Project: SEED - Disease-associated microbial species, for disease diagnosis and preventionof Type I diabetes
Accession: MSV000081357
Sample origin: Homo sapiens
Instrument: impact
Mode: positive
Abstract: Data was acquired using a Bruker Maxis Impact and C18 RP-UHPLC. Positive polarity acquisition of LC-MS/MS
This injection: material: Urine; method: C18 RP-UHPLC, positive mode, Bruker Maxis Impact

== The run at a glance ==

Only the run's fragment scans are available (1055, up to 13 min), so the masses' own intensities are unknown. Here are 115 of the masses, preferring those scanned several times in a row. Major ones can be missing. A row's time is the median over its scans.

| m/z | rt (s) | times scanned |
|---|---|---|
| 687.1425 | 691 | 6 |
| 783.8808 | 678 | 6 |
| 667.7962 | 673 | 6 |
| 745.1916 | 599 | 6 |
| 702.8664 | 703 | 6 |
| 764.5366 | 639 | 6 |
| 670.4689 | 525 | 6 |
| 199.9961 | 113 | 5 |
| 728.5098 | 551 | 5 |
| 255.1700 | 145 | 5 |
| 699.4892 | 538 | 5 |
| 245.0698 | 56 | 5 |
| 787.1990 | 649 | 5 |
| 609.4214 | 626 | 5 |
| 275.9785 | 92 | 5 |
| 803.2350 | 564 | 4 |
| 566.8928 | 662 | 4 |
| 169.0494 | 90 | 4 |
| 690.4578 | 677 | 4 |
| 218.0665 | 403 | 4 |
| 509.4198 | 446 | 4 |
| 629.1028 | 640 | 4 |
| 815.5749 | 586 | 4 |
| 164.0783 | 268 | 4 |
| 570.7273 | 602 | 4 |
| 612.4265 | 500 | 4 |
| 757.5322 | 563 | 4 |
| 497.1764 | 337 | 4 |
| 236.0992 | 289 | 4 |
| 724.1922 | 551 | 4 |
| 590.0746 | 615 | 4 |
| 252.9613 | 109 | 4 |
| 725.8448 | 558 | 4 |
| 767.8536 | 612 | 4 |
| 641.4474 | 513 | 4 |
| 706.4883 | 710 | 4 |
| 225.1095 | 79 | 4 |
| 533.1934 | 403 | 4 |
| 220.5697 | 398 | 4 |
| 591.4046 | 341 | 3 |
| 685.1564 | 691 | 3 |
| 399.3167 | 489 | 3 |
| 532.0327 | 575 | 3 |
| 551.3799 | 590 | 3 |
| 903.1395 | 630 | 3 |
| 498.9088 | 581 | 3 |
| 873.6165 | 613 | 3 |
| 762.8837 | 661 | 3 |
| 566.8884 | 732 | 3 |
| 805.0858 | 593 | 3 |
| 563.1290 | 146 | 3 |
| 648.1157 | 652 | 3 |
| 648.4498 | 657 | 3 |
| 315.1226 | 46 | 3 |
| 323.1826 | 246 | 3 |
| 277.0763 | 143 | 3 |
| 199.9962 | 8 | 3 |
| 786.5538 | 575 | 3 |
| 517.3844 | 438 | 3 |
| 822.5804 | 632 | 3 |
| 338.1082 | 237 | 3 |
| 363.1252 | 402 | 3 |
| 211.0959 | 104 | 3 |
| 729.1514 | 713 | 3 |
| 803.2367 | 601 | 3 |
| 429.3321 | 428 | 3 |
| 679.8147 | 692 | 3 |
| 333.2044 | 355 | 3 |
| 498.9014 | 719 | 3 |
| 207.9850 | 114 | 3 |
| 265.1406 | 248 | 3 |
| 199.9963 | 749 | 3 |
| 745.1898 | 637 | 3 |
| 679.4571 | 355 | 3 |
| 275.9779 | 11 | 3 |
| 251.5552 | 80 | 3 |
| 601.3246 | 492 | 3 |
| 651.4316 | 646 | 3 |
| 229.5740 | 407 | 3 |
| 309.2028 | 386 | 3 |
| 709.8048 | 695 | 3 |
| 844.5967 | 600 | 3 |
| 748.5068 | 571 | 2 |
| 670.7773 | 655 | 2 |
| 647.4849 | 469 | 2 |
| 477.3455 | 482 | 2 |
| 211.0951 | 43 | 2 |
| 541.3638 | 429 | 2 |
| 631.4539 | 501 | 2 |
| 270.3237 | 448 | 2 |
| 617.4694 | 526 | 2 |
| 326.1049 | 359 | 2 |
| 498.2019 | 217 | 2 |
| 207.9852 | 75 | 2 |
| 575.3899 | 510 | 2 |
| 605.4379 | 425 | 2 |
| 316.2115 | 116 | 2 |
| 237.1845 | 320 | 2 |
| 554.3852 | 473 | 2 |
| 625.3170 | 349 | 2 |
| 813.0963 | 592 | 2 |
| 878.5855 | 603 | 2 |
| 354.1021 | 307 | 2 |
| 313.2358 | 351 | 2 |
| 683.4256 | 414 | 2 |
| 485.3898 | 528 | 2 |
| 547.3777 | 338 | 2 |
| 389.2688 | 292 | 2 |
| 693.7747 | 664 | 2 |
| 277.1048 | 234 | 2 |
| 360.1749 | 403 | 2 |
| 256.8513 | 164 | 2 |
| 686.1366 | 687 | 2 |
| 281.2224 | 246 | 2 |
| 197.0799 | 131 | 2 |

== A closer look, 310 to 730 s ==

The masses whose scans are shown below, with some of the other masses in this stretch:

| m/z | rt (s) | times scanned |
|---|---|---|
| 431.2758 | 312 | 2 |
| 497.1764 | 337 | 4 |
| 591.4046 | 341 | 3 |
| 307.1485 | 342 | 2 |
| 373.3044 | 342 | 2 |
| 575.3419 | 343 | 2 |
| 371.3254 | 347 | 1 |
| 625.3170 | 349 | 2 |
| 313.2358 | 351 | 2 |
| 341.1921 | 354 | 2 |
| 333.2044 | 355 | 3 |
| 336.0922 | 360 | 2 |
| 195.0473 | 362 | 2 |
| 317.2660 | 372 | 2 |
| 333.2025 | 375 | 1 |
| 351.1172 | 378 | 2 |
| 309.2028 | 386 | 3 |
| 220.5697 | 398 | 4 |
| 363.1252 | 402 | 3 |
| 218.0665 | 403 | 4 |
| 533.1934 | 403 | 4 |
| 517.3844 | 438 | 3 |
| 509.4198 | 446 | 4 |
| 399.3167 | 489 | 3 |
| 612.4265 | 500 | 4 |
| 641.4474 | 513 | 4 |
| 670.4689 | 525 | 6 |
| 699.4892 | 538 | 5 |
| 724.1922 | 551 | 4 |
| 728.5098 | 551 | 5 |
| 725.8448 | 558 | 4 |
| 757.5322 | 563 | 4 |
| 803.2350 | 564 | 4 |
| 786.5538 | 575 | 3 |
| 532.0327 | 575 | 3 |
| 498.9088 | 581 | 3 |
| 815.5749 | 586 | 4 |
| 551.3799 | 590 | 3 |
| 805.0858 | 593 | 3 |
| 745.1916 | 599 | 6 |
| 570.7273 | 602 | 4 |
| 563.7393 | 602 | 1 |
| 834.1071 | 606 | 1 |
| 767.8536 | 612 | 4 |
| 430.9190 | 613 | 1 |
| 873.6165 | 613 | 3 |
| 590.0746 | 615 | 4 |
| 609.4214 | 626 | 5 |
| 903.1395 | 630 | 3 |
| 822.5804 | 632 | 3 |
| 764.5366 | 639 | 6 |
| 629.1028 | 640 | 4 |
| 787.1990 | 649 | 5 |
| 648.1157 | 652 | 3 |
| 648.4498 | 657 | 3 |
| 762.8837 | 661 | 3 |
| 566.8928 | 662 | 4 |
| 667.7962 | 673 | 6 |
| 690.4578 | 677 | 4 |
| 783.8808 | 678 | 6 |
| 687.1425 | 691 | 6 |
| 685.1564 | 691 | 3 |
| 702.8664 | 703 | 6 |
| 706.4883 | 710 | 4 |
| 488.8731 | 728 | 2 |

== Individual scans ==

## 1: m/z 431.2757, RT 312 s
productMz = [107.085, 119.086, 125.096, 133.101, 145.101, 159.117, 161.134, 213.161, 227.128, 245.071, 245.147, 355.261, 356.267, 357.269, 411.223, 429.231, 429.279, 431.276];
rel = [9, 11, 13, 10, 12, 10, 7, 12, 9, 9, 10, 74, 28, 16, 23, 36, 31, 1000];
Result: [M+Na]+ of C24H40O5; probably cholic acid, CC(CCC(=O)O)C1CCC2C3C(O)CC4CC(O)CCC4(C)C3CC(O)C12C or a near isomer. (p = 0.89). Likely class: Steroids and steroid derivatives.
Ranked candidates for C24H40O5 [M+Na]+:
- 0.37 cholic acid, CC(CCC(=O)O)C1CCC2C3C(O)CC4CC(O)CCC4(C)C3CC(O)C12C
- 0.09 1,3,12-Trihydroxycholan-24-oic acid, CC(CCC(=O)O)C1CCC2C3CCC4CC(O)CC(O)C4(C)C3CC(O)C12C
- 0.07 3alpha,11beta,12beta-Trihydroxy-5beta-cholan-24-oic Acid, CC(CCC(=O)O)C1CCC2C3CCC4CC(O)CCC4(C)C3C(O)C(O)C12C
- 0.05 3alpha,12alpha,15alpha-Trihydroxy-5beta-cholan-24-oic Acid, CC(CCC(=O)O)C1CC(O)C2C3CCC4CC(O)CCC4(C)C3CC(O)C12C
- 0.04 3alpha,12alpha,16alpha-Trihydroxy-5beta-cholan-24-oic Acid, CC(CCC(=O)O)C1C(O)CC2C3CCC4CC(O)CCC4(C)C3CC(O)C21C
- 0.38 other
Assigned peaks:
- 107.085 C8H11+
- 119.086 C9H11+
- 133.101 C10H13+
- 159.117 C12H15+
- 161.134 C12H17+
- 431.276 C24H40NaO5+ (precursor)

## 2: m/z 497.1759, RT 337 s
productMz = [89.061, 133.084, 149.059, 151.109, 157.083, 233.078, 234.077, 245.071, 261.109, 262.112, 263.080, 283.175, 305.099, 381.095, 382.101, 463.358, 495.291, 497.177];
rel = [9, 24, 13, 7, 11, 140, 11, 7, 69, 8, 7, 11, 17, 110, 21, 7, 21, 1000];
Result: Ion C25H30NaO9+, likely [M+Na]+ of C25H30O9; structure open. (p = 0.88). Likely class: Benzene and substituted derivatives.
Assigned peaks:
- 89.061 C4H9O2+
- 133.084 C6H13O3+
- 151.109 C8H16NaO+
- 157.083 C6H14NaO3+
- 233.078 C11H14NaO4+
- 261.109 C13H18NaO4+
- 381.095 C19H18NaO7+
- 497.177 C25H30NaO9+ (precursor)

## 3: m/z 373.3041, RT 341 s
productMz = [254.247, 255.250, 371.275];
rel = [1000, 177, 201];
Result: [M+H]+ of C20H40N2O4; probably CCCCCCCCCCCCCC(=O)NCCN(CCO)CC(=O)O or a near isomer. (p = 0.72). Likely class: Carboxylic acids and derivatives.
Assigned peaks:
- 254.247 C16H32NO+

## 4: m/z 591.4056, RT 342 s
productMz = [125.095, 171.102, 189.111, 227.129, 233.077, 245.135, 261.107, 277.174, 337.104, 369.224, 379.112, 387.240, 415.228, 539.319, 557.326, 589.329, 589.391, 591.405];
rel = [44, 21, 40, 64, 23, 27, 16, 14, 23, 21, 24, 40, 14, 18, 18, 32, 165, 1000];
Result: Tentative formulas, best first: C31H60O8P+ 0.11.

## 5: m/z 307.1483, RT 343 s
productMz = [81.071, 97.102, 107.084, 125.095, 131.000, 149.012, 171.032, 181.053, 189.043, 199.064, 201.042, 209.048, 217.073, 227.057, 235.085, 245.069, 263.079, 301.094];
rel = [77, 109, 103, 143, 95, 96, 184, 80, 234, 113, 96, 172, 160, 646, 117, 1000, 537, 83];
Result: Reads as calcium adduct ion (CaC12H29NO3S+). (p = 0.56)

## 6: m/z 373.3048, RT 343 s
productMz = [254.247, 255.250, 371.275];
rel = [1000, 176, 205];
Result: [M+H]+ of C20H40N2O4; probably CCCCCCCCCCCCCC(=O)NCCN(CCO)CC(=O)O or a near isomer. (p = 0.72).
Assigned peaks:
- 254.247 C16H32NO+

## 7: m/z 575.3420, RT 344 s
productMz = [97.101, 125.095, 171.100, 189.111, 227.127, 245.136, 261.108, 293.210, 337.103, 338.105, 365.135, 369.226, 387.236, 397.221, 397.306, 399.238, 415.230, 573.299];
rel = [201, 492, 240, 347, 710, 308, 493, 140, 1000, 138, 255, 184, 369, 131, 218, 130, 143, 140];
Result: Ion formula probably C29H51O11+. (p = 0.72).
Assigned peaks:
- 97.101 C7H13+
- 125.095 C8H13O+
- 171.100 C9H15O3+
- 189.111 C9H17O4+
- 227.127 C12H19O4+
- 245.136 C19H17+
- 293.210 C18H29O3+
- 369.226 C20H33O6+
- 387.236 C20H35O7+
- 397.221 C21H33O7+
- 397.306 C27H41O2+
- 399.238 C21H35O7+
- 415.230 C21H35O8+

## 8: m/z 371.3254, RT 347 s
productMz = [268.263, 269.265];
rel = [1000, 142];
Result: Ion formula probably C21H43N2O3+. (p = 0.73).
Assigned peaks:
- 268.263 C17H34NO+

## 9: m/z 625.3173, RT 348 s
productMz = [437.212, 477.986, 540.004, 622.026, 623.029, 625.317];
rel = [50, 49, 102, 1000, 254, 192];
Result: Ion formula probably C30H50NaO12+. This scan alone may not settle the call. Some main peaks are unassigned, so the spectrum may be mixed.

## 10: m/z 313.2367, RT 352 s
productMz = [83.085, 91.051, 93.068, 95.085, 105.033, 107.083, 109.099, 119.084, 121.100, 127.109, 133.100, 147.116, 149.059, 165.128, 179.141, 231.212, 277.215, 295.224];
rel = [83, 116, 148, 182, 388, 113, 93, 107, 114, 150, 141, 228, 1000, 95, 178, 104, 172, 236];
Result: The ion is C18H33O4+. This scan alone may not settle the call. (p = 0.96).
Assigned peaks:
- 83.085 C6H11+
- 93.068 C7H9+
- 95.085 C7H11+
- 105.033 C7H5O+
- 109.099 C8H13+
- 119.084 C9H11+
- 121.100 C9H13+
- 133.100 C10H13+
- 147.116 C11H15+
- 149.059 C9H9O2+
- 165.128 C11H17O+
- 231.212 C17H27+
- 277.215 C18H29O2+
- 295.224 C18H31O3+

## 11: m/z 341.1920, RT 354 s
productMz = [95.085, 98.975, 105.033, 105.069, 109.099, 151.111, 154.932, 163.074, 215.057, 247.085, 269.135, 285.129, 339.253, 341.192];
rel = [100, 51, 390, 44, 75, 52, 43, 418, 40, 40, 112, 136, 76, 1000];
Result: Tentative formulas, best first: C13H29N2O8+ 0.09; C16H30NaO6+ 0.08. Neutral losses: C4H8 to 285.129.

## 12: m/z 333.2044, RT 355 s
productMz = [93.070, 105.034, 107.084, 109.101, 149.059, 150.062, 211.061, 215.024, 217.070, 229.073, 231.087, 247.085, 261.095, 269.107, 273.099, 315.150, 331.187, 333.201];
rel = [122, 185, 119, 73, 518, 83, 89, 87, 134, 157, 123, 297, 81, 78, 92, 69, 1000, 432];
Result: Ion formula probably C20H29O4+. This scan alone may not settle the call.

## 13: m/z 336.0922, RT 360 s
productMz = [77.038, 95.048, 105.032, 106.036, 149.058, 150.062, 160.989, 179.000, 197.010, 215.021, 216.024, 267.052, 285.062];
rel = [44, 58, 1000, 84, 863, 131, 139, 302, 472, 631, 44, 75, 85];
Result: Reads as calcium adduct ion (CaC11H22NO8+). (p = 0.53)

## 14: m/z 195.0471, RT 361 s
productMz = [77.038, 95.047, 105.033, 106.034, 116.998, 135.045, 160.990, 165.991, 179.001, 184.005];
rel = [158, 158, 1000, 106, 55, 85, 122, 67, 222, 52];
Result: Tentative formulas, best first: C10H11O2S+ 0.39.

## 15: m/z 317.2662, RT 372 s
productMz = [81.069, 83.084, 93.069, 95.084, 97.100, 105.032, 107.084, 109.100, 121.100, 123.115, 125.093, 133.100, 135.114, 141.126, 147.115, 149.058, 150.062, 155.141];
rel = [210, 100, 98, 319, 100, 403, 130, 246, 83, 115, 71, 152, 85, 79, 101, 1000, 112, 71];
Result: Ion formula probably C18H37O4+. This scan alone may not settle the call.

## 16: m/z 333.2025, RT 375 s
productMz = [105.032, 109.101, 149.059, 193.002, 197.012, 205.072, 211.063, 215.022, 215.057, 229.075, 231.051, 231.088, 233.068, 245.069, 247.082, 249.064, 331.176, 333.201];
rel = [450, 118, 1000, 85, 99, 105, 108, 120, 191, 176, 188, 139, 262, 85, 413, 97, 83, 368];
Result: Ion formula probably C20H29O4+. This scan alone may not settle the call.

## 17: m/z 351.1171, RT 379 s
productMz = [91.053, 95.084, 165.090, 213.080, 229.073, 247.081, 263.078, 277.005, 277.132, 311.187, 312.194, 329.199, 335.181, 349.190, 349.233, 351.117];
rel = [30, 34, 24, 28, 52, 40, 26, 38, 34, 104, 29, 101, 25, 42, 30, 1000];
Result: The ion is C19H20NaO5+. This ion alone may not settle the call.

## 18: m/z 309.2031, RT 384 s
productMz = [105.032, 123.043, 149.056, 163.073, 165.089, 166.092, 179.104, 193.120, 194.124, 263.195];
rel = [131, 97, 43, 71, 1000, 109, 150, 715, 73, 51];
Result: Ion formula probably C18H29O4+. This scan alone may not settle the call. Some main peaks are unassigned, so the spectrum may be mixed.

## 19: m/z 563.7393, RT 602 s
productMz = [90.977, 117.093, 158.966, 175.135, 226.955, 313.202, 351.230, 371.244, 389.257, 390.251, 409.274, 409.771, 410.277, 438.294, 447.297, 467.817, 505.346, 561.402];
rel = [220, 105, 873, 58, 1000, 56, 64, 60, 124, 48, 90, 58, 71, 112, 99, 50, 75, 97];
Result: Reads as inorganic or metal-containing ion. This scan alone may not settle the call. (p = 0.63)

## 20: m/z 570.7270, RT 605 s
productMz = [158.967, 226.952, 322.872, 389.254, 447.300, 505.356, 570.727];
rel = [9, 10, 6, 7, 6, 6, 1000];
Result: Reads as inorganic or metal-containing ion. This scan alone may not settle the call. (p = 0.60)

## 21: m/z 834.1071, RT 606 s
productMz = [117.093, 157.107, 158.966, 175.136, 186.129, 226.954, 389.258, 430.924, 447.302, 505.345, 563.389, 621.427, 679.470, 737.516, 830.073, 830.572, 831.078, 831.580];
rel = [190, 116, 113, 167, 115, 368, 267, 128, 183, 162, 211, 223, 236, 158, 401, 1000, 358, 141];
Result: Small ions: 117.093 C6H13O2+.

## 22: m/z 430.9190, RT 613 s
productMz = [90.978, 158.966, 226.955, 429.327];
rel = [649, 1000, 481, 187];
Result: Reads as salt cluster ion (C6H6O12Na7+). (p = 0.84)

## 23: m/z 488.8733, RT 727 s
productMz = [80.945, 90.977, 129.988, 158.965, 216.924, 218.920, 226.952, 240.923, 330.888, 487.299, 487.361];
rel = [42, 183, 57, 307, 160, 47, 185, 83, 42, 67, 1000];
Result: Reads as inorganic or metal-containing ion. (p = 0.80)

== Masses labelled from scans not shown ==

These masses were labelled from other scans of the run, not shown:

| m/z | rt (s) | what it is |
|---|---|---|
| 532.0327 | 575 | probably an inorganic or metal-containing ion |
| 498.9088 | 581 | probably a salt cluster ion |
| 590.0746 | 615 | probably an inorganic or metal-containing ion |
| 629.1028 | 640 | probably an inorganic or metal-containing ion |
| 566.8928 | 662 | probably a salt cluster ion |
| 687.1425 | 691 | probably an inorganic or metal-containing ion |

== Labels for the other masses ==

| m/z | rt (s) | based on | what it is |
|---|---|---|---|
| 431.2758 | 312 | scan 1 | likely cholic acid or an isomer, C24H40O5 [M+Na]+ |
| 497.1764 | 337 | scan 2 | probably C25H30O9 [M+Na]+ |
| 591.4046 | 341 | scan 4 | unlabelled |
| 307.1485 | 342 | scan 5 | probably a calcium adduct ion |
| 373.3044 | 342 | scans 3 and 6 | likely CCCCCCCCCCCCCC(=O)NCCN(CCO)CC(=O)O or an isomer, C20H40N2O4 [M+H]+, usually a lab contaminant |
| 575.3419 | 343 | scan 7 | tentatively C29H51O11+ |
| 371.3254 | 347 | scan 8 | tentatively C21H43N2O3+ |
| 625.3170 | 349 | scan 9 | tentatively C30H50NaO12+ (the spectrum may be mixed) |
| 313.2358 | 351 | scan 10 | probably C18H33O4+ |
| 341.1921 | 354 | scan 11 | unlabelled |
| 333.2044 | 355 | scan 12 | tentatively C20H29O4+ |
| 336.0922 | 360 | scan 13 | probably a calcium adduct ion |
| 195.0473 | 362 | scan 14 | unlabelled |
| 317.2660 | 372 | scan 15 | tentatively C18H37O4+ |
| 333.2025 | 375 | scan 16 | tentatively C20H29O4+ |
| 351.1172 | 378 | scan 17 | probably C19H20NaO5+ |
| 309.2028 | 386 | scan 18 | tentatively C18H29O4+ (the spectrum may be mixed) |
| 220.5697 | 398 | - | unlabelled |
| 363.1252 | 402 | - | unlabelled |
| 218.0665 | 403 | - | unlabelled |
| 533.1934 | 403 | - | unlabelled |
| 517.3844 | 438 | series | probably an ethoxylated polymer, in a series with steps of C2H4O |
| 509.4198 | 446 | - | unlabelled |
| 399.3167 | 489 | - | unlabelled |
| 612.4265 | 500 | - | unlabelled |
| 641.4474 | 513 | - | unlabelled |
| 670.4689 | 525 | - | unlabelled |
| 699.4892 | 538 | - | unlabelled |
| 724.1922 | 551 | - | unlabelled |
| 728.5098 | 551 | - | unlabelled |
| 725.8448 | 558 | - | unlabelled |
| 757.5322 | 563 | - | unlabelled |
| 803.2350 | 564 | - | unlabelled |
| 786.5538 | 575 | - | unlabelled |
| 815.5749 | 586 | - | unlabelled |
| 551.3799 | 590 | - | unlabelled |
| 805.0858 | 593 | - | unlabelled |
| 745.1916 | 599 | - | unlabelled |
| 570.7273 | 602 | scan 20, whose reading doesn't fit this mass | unlabelled |
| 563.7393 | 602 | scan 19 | probably an inorganic or metal-containing ion |
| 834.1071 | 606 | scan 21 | unlabelled |
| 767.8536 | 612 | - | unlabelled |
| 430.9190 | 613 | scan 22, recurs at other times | probably a salt cluster ion (perhaps background, or a peak's tail) |
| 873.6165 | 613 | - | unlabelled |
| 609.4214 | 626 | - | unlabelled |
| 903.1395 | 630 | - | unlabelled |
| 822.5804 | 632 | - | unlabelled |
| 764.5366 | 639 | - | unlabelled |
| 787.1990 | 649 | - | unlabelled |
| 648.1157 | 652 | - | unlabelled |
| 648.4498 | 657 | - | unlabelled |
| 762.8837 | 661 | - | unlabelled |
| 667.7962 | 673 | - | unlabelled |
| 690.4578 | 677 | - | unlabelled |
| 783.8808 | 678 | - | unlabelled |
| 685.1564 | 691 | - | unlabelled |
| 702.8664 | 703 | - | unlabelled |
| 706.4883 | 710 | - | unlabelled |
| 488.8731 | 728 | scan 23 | probably an inorganic or metal-containing ion |